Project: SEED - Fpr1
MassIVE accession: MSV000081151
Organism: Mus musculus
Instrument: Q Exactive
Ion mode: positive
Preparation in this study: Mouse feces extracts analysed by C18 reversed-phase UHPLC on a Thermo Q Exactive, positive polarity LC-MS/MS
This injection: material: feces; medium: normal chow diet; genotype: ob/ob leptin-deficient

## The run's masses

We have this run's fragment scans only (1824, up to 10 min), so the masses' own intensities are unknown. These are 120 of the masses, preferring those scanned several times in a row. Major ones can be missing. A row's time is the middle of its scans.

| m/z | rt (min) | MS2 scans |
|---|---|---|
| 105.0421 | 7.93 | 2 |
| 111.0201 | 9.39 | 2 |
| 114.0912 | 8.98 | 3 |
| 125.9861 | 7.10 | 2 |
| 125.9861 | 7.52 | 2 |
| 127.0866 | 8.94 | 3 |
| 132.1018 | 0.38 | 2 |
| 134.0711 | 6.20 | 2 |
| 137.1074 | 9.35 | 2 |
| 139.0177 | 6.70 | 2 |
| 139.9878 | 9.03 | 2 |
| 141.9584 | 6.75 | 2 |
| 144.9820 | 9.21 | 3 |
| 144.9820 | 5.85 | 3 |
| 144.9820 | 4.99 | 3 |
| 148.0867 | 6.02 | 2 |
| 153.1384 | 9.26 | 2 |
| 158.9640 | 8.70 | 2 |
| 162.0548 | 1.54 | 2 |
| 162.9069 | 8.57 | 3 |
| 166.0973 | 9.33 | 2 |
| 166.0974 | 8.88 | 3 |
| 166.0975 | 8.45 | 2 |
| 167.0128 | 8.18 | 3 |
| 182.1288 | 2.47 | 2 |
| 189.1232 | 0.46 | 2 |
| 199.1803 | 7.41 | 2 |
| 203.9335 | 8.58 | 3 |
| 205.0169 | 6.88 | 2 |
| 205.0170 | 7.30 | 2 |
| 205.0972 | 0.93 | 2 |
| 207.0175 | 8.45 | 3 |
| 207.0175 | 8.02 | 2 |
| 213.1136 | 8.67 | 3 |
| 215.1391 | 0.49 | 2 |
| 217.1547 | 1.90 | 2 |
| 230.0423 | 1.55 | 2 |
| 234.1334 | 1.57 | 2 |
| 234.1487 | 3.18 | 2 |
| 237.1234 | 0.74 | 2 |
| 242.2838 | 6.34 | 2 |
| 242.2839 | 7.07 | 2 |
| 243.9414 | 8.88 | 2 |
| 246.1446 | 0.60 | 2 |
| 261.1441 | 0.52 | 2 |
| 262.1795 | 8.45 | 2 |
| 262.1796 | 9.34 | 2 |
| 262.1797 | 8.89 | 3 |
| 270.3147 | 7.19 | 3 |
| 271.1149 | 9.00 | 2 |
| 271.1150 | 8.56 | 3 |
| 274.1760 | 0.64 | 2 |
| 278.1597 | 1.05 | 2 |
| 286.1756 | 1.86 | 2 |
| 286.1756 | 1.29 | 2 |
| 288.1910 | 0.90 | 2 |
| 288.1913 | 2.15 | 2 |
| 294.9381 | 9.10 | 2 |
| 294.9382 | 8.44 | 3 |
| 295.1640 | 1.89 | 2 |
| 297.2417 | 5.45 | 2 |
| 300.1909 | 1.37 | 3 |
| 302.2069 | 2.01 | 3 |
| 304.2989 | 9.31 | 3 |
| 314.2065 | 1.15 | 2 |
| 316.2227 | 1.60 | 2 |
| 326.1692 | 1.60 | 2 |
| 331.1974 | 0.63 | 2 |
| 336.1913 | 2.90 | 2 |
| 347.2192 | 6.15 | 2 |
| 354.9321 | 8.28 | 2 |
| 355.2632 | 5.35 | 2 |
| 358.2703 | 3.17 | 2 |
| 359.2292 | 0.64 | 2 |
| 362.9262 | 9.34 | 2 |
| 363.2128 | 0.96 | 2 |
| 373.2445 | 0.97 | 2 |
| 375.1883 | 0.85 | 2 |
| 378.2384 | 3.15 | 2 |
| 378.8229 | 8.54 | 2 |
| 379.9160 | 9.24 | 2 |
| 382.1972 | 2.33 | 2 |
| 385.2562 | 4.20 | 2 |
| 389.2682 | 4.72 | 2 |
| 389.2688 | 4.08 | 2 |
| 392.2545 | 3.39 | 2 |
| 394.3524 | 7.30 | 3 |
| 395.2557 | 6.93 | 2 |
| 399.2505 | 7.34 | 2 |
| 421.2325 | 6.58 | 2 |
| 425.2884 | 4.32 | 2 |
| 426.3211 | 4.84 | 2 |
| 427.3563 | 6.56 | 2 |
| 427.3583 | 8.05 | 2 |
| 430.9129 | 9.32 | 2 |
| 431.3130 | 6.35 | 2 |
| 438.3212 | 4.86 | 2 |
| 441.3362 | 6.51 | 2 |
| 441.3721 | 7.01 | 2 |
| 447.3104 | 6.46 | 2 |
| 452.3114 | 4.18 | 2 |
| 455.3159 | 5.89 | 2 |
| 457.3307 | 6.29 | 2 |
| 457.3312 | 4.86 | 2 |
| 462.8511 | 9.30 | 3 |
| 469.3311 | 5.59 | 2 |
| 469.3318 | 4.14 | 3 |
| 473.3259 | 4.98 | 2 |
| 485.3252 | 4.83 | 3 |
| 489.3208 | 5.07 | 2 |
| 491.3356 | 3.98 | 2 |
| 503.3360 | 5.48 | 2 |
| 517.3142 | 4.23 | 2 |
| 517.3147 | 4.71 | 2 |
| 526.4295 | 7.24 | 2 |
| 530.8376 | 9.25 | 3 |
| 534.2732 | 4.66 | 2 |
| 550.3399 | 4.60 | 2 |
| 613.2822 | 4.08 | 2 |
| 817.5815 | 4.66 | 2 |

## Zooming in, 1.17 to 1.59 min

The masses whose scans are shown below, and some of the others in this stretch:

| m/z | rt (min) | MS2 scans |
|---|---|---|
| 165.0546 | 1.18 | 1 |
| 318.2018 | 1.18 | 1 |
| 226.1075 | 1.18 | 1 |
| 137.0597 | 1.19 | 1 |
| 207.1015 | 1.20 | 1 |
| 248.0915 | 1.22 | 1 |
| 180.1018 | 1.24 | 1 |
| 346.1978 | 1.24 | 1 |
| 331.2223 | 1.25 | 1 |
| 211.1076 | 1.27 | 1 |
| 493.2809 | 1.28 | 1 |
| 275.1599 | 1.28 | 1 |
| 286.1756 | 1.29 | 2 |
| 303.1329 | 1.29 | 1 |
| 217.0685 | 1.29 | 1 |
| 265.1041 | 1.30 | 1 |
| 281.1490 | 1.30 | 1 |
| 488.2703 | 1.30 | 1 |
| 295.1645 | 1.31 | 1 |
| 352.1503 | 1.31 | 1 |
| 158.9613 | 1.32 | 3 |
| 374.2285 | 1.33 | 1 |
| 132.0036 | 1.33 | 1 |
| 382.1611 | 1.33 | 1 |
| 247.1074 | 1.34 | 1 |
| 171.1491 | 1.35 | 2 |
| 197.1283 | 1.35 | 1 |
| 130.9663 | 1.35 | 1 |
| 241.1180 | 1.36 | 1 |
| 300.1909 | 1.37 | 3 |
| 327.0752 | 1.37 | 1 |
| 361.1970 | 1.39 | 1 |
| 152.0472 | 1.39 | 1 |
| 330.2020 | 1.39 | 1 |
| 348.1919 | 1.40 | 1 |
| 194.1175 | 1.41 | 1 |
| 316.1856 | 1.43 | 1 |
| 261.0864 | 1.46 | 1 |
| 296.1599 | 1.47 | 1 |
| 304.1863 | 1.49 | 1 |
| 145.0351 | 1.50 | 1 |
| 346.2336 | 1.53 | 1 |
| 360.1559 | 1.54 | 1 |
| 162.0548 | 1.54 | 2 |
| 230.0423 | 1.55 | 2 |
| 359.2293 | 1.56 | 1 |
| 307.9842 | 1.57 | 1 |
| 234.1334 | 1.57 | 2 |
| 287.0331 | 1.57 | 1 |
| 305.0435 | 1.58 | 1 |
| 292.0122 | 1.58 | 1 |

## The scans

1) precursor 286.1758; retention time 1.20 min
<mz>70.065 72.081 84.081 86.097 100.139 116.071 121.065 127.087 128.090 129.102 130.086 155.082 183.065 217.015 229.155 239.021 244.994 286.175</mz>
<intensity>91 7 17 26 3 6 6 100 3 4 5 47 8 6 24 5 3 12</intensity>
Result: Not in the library, but it fragments like diprotin A (CCC(C)C(N)C(=O)N1CCCC1C(=O)NC(C(=O)O)C(C)CC) offset by -56.0626 = -C4H8. Likely C13H23N3O4, observed as [M+H]+. Treat the relationship as a lead only.
Annotated peaks:
m/z 70.065 C4H8N+
m/z 72.081 C4H10N+
m/z 84.081 C5H10N+
m/z 86.097 C5H12N+
m/z 116.071 C5H10NO2+ (loss of C8H14N2O2)
m/z 127.087 C6H11N2O+ (loss of C7H13NO3)
m/z 129.102 C6H13N2O+ (loss of C7H11NO3)
m/z 155.082 C7H11N2O2+ (loss of C6H13NO2)
m/z 229.155 C11H21N2O3+ (loss of C2H3NO)
m/z 286.175 C13H24N3O4+ precursor

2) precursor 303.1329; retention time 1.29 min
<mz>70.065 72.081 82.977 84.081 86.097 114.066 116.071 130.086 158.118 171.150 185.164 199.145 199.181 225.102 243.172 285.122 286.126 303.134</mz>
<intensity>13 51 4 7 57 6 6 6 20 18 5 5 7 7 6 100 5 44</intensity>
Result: Neutral losses: H2O to 285.122. Formula candidates: C16H19N2O4+ 0.86. The first would be C16H18N2O4 as [M+H]+. Under C16H19N2O4+: assigned product ions: 285.122 C16H17N2O3+, 225.102 C14H13N2O+, 130.086 C6H12NO2+, 116.071 C5H10NO2+, 86.097 C5H12N+, 84.081 C5H10N+, 72.081 C4H10N+, 70.065 C4H8N+. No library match.

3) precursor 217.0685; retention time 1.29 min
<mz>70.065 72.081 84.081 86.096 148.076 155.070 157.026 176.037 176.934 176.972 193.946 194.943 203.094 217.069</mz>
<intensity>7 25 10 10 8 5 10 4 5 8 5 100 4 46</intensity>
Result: By mass alone: 70.065 C4H8N+. No confident formula. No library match.

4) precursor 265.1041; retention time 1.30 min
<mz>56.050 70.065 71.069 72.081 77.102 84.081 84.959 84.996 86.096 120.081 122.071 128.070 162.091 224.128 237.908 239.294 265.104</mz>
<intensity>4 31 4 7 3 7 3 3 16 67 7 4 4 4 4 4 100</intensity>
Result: Formula candidates: C10H13N6O3+ 0.78. The first would be C10H12N6O3 as [M+H]+. Under C10H13N6O3+: fragment formulas: 128.070 C6H10NO2+, 122.071 C6H8N3+, 84.081 C5H10N+, 72.081 C4H10N+, 70.065 C4H8N+, 56.050 C3H6N+. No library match.

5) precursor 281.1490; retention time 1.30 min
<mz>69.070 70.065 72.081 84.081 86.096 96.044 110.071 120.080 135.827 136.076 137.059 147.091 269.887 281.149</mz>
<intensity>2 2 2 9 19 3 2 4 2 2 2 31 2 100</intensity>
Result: Likely formula C14H20N2O4 ([M+H]+, ion C14H21N2O4+). Confidence 0.71.
Annotated peaks:
m/z 69.070 C5H9+
m/z 70.065 C4H8N+
m/z 72.081 C4H10N+
m/z 84.081 C5H10N+ (loss of C9H11NO4)
m/z 86.096 C5H12N+ (loss of C9H9NO4)
m/z 96.044 C5H6NO+ (loss of C9H15NO3)
m/z 120.080 C8H10N+ (loss of C6H11NO4)
m/z 136.076 C8H10NO+ (loss of C6H11NO3)
m/z 137.059 C8H9O2+ (loss of C6H12N2O2)
m/z 147.091 C9H11N2+ (loss of C5H10O4)
m/z 281.149 C14H21N2O4+ precursor

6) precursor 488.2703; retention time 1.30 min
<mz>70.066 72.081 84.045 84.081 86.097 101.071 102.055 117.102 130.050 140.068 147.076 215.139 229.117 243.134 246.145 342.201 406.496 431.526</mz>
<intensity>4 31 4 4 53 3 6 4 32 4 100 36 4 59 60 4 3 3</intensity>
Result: Likely formula C21H37N5O8 ([M+H]+, ion C21H38N5O8+). Confidence 0.99.
Annotated peaks:
m/z 70.066 C4H8N+
m/z 72.081 C4H10N+
m/z 86.097 C5H12N+
m/z 102.055 C4H8NO2+
m/z 130.050 C5H8NO3+
m/z 147.076 C5H11N2O3+
m/z 215.139 C10H19N2O3+
m/z 229.117 C10H17N2O4+
m/z 243.134 C11H19N2O4+
m/z 246.145 C10H20N3O4+
m/z 342.201 C16H28N3O5+ (loss of C5H10N2O3)

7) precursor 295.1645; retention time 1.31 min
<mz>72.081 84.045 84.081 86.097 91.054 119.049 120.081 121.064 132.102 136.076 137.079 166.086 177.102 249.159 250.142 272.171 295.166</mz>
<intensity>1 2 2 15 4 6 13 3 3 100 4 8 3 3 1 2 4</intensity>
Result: [M+H]+ of H-Tyr-Leu-OH (C15H22N2O4); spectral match. CC(C)CC(NC(=O)C(N)Cc1ccc(O)cc1)C(=O)O Regioisomers cannot be ruled out by MS2. Compound class: Carboxylic acids and derivatives.
Annotated peaks:
m/z 72.081 C4H10N+
m/z 84.045 C4H6NO+
m/z 84.081 C5H10N+
m/z 86.097 C5H12N+
m/z 91.054 C7H7+
m/z 119.049 C8H7O+ (loss of C7H16N2O3)
m/z 120.081 C8H10N+ (loss of C7H13NO4)
m/z 121.064 C8H9O+ (loss of C7H14N2O3)
m/z 132.102 C6H14NO2+ (loss of C9H9NO2)
m/z 136.076 C8H10NO+ (loss of C7H13NO3)
m/z 166.086 C9H12NO2+ (loss of C6H11NO2)
m/z 177.102 C10H13N2O+ (loss of C5H10O3)
m/z 249.159 C14H21N2O2+ (loss of CH2O2)
m/z 295.166 C15H23N2O4+ precursor

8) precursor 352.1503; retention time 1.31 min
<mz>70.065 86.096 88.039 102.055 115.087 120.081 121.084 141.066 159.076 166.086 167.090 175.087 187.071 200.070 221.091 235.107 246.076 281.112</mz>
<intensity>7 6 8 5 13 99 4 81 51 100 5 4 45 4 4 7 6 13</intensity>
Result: [M+H]+ of C16H21N3O6; a weak lead is Ala-Asp-Phe, CC(N)C(=O)NC(CC(=O)O)C(=O)NC(Cc1ccccc1)C(=O)O or something close to it. Confidence 0.66.
Annotated peaks:
m/z 70.065 C4H8N+
m/z 86.096 C5H12N+
m/z 88.039 C3H6NO2+
m/z 102.055 C4H8NO2+
m/z 115.087 C5H11N2O+
m/z 120.081 C8H10N+
m/z 141.066 C6H9N2O2+
m/z 159.076 C6H11N2O3+ (loss of C10H11NO3)
m/z 166.086 C9H12NO2+ (loss of C7H10N2O4)
m/z 187.071 C7H11N2O4+ (loss of C9H11NO2)
m/z 235.107 C12H15N2O3+ (loss of C4H7NO3)
m/z 246.076 C13H12NO4+ (loss of C3H10N2O2)
m/z 281.112 C13H17N2O5+ (loss of C3H5NO)

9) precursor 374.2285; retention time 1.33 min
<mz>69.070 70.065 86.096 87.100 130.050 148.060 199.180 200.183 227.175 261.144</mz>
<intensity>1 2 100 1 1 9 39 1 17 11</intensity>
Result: [M+H]+ of C17H31N3O6; a weak lead is Ile-Ile-Glu, CCC(C)C(N)C(=O)NC(C(=O)NC(CCC(=O)O)C(=O)O)C(C)CC or something close to it. Confidence 0.51.
Possible structures for C17H31N3O6 [M+H]+ (probability):
Ile-Ile-Glu, CCC(C)C(N)C(=O)NC(C(=O)NC(CCC(=O)O)C(=O)O)C(C)CC 0.17
Leu-Leu-Glu, CC(C)CC(N)C(=O)NC(CC(C)C)C(=O)NC(CCC(=O)O)C(=O)O 0.10
Ile-Leu-Glu, CCC(C)C(N)C(=O)NC(CC(C)C)C(=O)NC(CCC(=O)O)C(=O)O 0.07
Leu-Ile-Glu, CCC(C)C(NC(=O)C(N)CC(C)C)C(=O)NC(CCC(=O)O)C(=O)O 0.05
other 0.61
Annotated peaks:
m/z 86.096 C5H12N+
m/z 148.060 C5H10NO4+
m/z 199.180 C11H23N2O+ (loss of C6H9NO5)
m/z 227.175 C12H23N2O2+ (loss of C5H9NO4)
m/z 261.144 C11H21N2O5+ (loss of C6H11NO)

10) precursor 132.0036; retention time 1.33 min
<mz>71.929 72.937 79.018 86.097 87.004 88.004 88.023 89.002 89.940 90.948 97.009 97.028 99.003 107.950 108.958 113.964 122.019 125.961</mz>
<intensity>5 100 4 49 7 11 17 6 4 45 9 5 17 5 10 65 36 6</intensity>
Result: No confident formula. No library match.

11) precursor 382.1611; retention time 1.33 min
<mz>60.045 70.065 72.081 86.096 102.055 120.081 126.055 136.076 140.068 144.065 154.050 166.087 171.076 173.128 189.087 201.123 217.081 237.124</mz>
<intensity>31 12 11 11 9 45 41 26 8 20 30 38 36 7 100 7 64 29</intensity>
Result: Likely formula C17H23N3O7 ([M+H]+, ion C17H24N3O7+). Confidence 0.99.
Possible structures for C17H23N3O7 [M+H]+ (probability):
Ser-Glu-Phe, NC(CO)C(=O)NC(CCC(=O)O)C(=O)NC(Cc1ccccc1)C(=O)O 0.48
other 0.52
Annotated peaks:
m/z 60.045 C2H6NO+
m/z 70.065 C4H8N+
m/z 72.081 C4H10N+
m/z 86.096 C5H12N+
m/z 102.055 C4H8NO2+
m/z 120.081 C8H10N+
m/z 126.055 C6H8NO2+
m/z 136.076 C8H10NO+
m/z 144.065 C6H10NO3+
m/z 154.050 C7H8NO3+
m/z 166.087 C9H12NO2+
m/z 171.076 C7H11N2O3+
m/z 173.128 C8H17N2O2+
m/z 189.087 C7H13N2O4+ (loss of C10H11NO3)
m/z 201.123 C9H17N2O3+ (loss of C8H7NO4)
m/z 217.081 C8H13N2O5+ (loss of C9H11NO2)
m/z 237.124 C12H17N2O3+ (loss of C5H7NO4)

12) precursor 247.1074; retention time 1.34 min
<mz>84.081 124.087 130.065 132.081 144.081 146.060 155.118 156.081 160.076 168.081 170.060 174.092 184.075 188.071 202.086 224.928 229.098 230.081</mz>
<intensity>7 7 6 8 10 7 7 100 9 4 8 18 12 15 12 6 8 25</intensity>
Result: Likely formula C13H14N2O3 ([M+H]+, ion C13H15N2O3+). Confidence 0.94.
Possible structures for C13H14N2O3 [M+H]+ (probability):
O=C(O)C1Cc2c([nH]c3ccccc23)C(CO)N1 0.43
2-amino-5-(1H-indol-3-yl)-4-oxopentanoic acid, NC(CC(=O)Cc1c[nH]c2ccccc12)C(=O)O 0.04
other 0.53
Annotated peaks:
m/z 84.081 C5H10N+ (loss of C8H5NO3)
m/z 130.065 C9H8N+ (loss of C4H7NO3)
m/z 132.081 C9H10N+ (loss of C4H5NO3)
m/z 144.081 C10H10N+ (loss of C3H5NO3)
m/z 146.060 C9H8NO+ (loss of C4H7NO2)
m/z 156.081 C11H10N+ (loss of C2H5NO3)
m/z 160.076 C10H10NO+ (loss of C3H5NO2)
m/z 170.060 C11H8NO+ (loss of C2H7NO2)
m/z 174.092 C11H12NO+ (loss of C2H3NO2)
m/z 184.075 C12H10NO+ (loss of CH5NO2)
m/z 188.071 C11H10NO2+ (loss of C2H5NO)
m/z 202.086 C12H12NO2+ (loss of CH3NO)
m/z 229.098 C13H13N2O2+ (loss of H2O)
m/z 230.081 C13H12NO3+ (loss of NH3)

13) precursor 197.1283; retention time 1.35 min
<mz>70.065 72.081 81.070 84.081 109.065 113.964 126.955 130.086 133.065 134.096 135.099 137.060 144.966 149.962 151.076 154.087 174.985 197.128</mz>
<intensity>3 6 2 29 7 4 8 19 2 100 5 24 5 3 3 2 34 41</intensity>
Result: Likely formula C10H16N2O2 ([M+H]+, ion C10H17N2O2+). Confidence 0.94. Likely class: Carboxylic acids and derivatives.
Possible structures for C10H16N2O2 [M+H]+ (probability):
alpha-Amino-1H-pyrrole-1-hexanoic acid, NC(CCCCn1cccc1)C(=O)O 0.36
Amyclenomycin, NC1C=CC(CCC(N)C(=O)O)C=C1 0.06
other 0.58
Annotated peaks:
m/z 72.081 C4H10N+ (loss of C6H7NO2)
m/z 84.081 C5H10N+ (loss of C5H7NO2)
m/z 109.065 C7H9O+ (loss of C3H8N2O)
m/z 130.086 C6H12NO2+ (loss of C4H5N)
m/z 134.096 C9H12N+ (loss of CH5NO2)
m/z 137.060 C8H9O2+ (loss of C2H8N2)
m/z 197.128 C10H17N2O2+ precursor

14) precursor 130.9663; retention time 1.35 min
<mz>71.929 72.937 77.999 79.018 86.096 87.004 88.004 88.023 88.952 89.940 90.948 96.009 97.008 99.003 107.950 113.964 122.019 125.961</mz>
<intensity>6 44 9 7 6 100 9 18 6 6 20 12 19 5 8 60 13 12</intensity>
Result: Likely iron adduct ion: FeC2H5NO2+. Confidence 0.97.

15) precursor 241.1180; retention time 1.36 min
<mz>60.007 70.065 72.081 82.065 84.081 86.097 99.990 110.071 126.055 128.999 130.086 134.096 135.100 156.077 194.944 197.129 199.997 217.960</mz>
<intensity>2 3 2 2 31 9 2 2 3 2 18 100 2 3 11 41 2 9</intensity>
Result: Likely formula C11H16N2O4 ([M+H]+, ion C11H17N2O4+). Confidence 0.89. Likely class: Carboxylic acids and derivatives.
Possible structures for C11H16N2O4 [M+H]+ (probability):
NC(CCCCn1cccc1C(=O)O)C(=O)O (in silico) 0.12
other 0.88
Annotated peaks:
m/z 84.081 C5H10N+ (loss of C6H7NO4)
m/z 86.097 C5H12N+ (loss of C6H5NO4)
m/z 130.086 C6H12NO2+ (loss of C5H5NO2)
m/z 134.096 C9H12N+ (loss of C2H5NO4)
m/z 197.129 C10H17N2O2+ (loss of CO2)

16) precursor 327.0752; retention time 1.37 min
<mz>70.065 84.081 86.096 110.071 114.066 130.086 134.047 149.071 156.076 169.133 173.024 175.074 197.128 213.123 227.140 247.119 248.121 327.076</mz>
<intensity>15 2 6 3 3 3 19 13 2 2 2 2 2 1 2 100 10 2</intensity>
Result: Neutral losses: SO3 to 247.119. Formula candidates: C12H15N4O5S+ 0.57. The first would be C12H14N4O5S as [M+H]+. Under C12H15N4O5S+: peaks explained: 247.119 C12H15N4O2+, 149.071 C8H9N2O+, 70.065 C4H8N+. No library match.

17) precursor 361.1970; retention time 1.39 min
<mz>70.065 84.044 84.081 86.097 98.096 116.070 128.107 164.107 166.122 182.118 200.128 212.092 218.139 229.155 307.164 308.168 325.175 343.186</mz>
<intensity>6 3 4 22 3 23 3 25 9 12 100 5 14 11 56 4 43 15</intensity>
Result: Likely formula C16H28N2O7 ([M+H]+, ion C16H29N2O7+). Confidence 0.78. Likely class: Carboxylic acids and derivatives.
Annotated peaks:
m/z 70.065 C4H8N+
m/z 86.097 C5H12N+
m/z 116.070 C5H10NO2+
m/z 164.107 C10H14NO+ (loss of C6H15NO6)
m/z 166.122 C10H16NO+ (loss of C6H13NO6)
m/z 182.118 C10H16NO2+ (loss of C6H13NO5)
m/z 200.128 C10H18NO3+ (loss of C6H11NO4)
m/z 212.092 C10H14NO4+ (loss of C6H15NO3)
m/z 218.139 C10H20NO4+ (loss of C6H9NO3)
m/z 229.155 C11H21N2O3+ (loss of C5H8O4)
m/z 307.164 C16H23N2O4+ (loss of 3 H2O)
m/z 325.175 C16H25N2O5+ (loss of 2 H2O)
m/z 343.186 C16H27N2O6+ (loss of H2O)

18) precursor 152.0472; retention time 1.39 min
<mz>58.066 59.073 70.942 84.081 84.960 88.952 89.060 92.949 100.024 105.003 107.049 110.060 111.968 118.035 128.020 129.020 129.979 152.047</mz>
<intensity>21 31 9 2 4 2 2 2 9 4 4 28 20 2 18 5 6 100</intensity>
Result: By mass alone: 89.060 C4H9O2+, 84.081 C5H10N+, 58.066 C3H8N+. No confident formula. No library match.

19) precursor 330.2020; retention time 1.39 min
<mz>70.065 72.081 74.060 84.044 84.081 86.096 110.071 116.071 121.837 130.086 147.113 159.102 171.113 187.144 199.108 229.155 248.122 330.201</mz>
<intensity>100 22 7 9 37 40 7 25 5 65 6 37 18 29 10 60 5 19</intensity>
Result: Likely formula C15H27N3O5 ([M+H]+, ion C15H28N3O5+). Confidence 0.84.
Annotated peaks:
m/z 70.065 C4H8N+
m/z 72.081 C4H10N+
m/z 74.060 C3H8NO+
m/z 84.044 C4H6NO+
m/z 84.081 C5H10N+
m/z 86.096 C5H12N+
m/z 110.071 C5H8N3+
m/z 116.071 C5H10NO2+
m/z 130.086 C6H12NO2+
m/z 147.113 C6H15N2O2+ (loss of C9H13NO3)
m/z 159.102 C8H15O3+ (loss of C7H13N3O2)
m/z 171.113 C8H15N2O2+ (loss of C7H13NO3)
m/z 187.144 C9H19N2O2+ (loss of C6H9NO3)
m/z 199.108 C9H15N2O3+ (loss of C6H13NO2)
m/z 229.155 C11H21N2O3+ (loss of C4H7NO2)
m/z 330.201 C15H28N3O5+ precursor

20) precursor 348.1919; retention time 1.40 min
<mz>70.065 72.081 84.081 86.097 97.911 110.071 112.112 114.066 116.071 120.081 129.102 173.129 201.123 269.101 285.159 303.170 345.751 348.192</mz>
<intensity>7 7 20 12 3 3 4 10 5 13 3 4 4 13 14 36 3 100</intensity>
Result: Ion formula probably C18H26N3O4+. A better scan would help confirm this. Confidence 0.69.
Annotated peaks:
m/z 70.065 C4H8N+
m/z 72.081 C4H10N+
m/z 84.081 C5H10N+
m/z 86.097 C5H12N+
m/z 110.071 C5H8N3+
m/z 112.112 C7H14N+
m/z 114.066 C4H8N3O+
m/z 116.071 C5H10NO2+
m/z 120.081 C8H10N+
m/z 129.102 C6H13N2O+
m/z 173.129 C8H17N2O2+ (loss of C10H9NO2)
m/z 201.123 C9H17N2O3+ (loss of C9H9NO)
m/z 285.159 C17H21N2O2+ (loss of CH5NO2)
m/z 303.170 C17H23N2O3+ (loss of CH3NO)
m/z 348.192 C18H26N3O4+ precursor

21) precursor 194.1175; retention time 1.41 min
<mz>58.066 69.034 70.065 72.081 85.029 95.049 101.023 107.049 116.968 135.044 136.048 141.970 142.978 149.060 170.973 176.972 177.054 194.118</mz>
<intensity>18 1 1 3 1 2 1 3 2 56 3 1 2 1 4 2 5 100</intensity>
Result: [M]+ of C11H16NO2; best candidate, uncertain: (4-carboxyphenyl)methyl-trimethylazanium, C[N+](C)(C)Cc1ccc(C(=O)O)cc1. Confidence 0.55.
Possible structures for C11H16NO2 [M]+ (probability):
(4-carboxyphenyl)methyl-trimethylazanium, C[N+](C)(C)Cc1ccc(C(=O)O)cc1 0.55
(3-carboxyphenyl)methyl-trimethylazanium, C[N+](C)(C)Cc1cccc(C(=O)O)c1 0.06
other 0.39
Annotated peaks:
m/z 58.066 C3H8N+ (loss of C8H8O2)
m/z 72.081 C4H10N+ (loss of C7H6O2)
m/z 107.049 C7H7O+ (loss of C4H9NO)
m/z 135.044 C8H7O2+ (loss of C3H9N)
m/z 194.118 C11H16NO2+ precursor

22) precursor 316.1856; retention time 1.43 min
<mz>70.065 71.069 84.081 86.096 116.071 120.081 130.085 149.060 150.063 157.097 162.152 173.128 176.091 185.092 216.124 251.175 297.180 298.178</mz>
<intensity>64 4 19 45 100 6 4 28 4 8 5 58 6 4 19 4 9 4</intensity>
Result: [M+H]+ of C14H25N3O5; a weak lead is Ser-Leu-Pro, CC(C)CC(NC(=O)C(N)CO)C(=O)N1CCCC1C(=O)O or something close to it. Confidence 0.51. Likely class: Carboxylic acids and derivatives.
Possible structures for C14H25N3O5 [M+H]+ (probability):
Ser-Leu-Pro, CC(C)CC(NC(=O)C(N)CO)C(=O)N1CCCC1C(=O)O 0.08
Ser-Ile-Pro, CCC(C)C(NC(=O)C(N)CO)C(=O)N1CCCC1C(=O)O 0.04
other 0.88
Annotated peaks:
m/z 70.065 C4H8N+
m/z 84.081 C5H10N+
m/z 86.096 C5H12N+
m/z 116.071 C5H10NO2+
m/z 120.081 C8H10N+ (loss of C6H16N2O5)
m/z 149.060 C9H9O2+
m/z 157.097 C7H13N2O2+ (loss of C7H13NO3)
m/z 173.128 C8H17N2O2+ (loss of C6H9NO3)
m/z 176.091 C7H14NO4+ (loss of C7H12N2O)
m/z 185.092 C8H13N2O3+ (loss of C6H13NO2)
m/z 216.124 C10H18NO4+ (loss of C4H8N2O)

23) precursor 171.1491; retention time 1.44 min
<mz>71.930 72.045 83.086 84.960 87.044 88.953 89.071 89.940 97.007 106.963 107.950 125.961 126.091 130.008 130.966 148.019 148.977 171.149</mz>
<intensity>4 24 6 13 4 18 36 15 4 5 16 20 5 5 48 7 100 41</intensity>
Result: Ion formula probably C9H19N2O+. Much of the strong signal is not assigned to this ion.

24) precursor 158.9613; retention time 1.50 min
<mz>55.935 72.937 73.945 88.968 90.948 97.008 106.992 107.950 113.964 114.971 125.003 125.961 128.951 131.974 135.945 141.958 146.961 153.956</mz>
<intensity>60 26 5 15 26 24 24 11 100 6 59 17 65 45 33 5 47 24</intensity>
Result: Likely salt cluster ion. Confidence 0.80.

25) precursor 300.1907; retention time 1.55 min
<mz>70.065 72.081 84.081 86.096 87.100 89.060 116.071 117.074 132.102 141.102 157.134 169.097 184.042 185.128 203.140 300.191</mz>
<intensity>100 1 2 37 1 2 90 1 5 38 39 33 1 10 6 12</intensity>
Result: Likely formula C14H25N3O4 ([M+H]+, ion C14H26N3O4+). Confidence 0.99.
Possible structures for C14H25N3O4 [M+H]+ (probability):
Ala-Ile-Pro, CCC(C)C(NC(=O)C(C)N)C(=O)N1CCCC1C(=O)O 0.21
Ala-Leu-Pro, CC(C)CC(NC(=O)C(C)N)C(=O)N1CCCC1C(=O)O 0.07
other 0.72
Annotated peaks:
m/z 70.065 C4H8N+
m/z 86.096 C5H12N+
m/z 116.071 C5H10NO2+ (loss of C9H16N2O2)
m/z 132.102 C6H14NO2+ (loss of C8H12N2O2)
m/z 141.102 C7H13N2O+ (loss of C7H13NO3)
m/z 157.134 C8H17N2O+ (loss of C6H9NO3)
m/z 169.097 C8H13N2O2+ (loss of C6H13NO2)
m/z 185.128 C9H17N2O2+ (loss of C5H9NO2)
m/z 203.140 C9H19N2O3+ (loss of C5H7NO)
m/z 300.191 C14H26N3O4+ precursor

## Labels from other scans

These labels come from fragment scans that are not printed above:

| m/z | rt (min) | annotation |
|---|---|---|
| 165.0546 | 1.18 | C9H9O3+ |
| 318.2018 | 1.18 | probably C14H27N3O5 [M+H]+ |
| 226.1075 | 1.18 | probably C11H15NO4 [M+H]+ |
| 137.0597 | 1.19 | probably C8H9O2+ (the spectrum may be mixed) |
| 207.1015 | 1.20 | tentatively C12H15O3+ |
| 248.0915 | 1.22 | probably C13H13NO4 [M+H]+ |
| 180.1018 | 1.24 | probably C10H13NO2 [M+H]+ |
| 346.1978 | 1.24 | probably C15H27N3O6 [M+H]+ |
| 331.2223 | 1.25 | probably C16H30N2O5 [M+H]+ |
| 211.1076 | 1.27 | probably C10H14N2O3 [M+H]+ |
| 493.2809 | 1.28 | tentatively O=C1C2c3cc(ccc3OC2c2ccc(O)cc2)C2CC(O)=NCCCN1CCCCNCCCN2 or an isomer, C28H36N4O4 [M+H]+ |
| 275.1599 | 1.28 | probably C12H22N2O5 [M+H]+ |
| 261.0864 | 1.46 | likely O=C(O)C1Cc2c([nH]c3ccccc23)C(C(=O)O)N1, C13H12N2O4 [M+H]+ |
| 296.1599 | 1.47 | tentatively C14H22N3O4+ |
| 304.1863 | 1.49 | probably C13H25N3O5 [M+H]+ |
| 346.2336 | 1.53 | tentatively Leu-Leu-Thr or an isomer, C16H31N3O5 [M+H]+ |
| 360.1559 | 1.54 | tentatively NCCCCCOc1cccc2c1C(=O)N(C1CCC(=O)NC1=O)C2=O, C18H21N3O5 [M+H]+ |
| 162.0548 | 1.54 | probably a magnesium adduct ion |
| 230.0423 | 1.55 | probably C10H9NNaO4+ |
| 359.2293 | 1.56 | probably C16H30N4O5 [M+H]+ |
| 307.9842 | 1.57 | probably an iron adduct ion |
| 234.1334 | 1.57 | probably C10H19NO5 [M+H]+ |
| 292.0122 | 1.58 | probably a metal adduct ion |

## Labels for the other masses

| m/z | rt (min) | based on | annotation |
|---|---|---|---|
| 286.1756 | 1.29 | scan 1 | probably C13H23N3O4 [M+H]+ |
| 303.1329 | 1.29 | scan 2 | not assigned |
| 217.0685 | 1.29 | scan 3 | not assigned |
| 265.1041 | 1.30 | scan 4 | not assigned |
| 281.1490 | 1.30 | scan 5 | probably C14H20N2O4 [M+H]+ |
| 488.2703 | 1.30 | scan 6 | probably C21H37N5O8 [M+H]+ |
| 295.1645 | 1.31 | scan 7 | putatively H-Tyr-Leu-OH or an isomer, C15H22N2O4 [M+H]+ |
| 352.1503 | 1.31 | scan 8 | tentatively Ala-Asp-Phe or an isomer, C16H21N3O6 [M+H]+ |
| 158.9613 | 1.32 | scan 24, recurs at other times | probably a salt cluster ion (perhaps background, or a peak's tail) |
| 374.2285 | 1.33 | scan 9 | tentatively Ile-Ile-Glu or an isomer, C17H31N3O6 [M+H]+ |
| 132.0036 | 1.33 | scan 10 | not assigned |
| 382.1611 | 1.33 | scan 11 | probably C17H23N3O7 [M+H]+ |
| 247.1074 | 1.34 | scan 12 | probably C13H14N2O3 [M+H]+ |
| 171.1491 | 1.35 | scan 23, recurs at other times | tentatively C9H19N2O+ (the spectrum may be mixed) (perhaps background, or a peak's tail) |
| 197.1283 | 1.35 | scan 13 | probably C10H16N2O2 [M+H]+ |
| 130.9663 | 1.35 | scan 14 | probably an iron adduct ion |
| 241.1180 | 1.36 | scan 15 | probably C11H16N2O4 [M+H]+ |
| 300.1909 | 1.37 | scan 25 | probably C14H25N3O4 [M+H]+ |
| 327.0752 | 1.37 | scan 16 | not assigned |
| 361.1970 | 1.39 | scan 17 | probably C16H28N2O7 [M+H]+ |
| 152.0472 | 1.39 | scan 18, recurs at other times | not assigned (perhaps background, or a peak's tail) |
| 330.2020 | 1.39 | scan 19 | probably C15H27N3O5 [M+H]+ |
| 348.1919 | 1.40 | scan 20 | tentatively C18H26N3O4+ |
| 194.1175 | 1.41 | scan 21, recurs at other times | tentatively (4-carboxyphenyl)methyl-trimethylazanium, C11H16NO2 [M]+, usually a lab contaminant (perhaps background, or a peak's tail) |
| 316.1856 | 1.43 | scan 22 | tentatively Ser-Leu-Pro or an isomer, C14H25N3O5 [M+H]+ |
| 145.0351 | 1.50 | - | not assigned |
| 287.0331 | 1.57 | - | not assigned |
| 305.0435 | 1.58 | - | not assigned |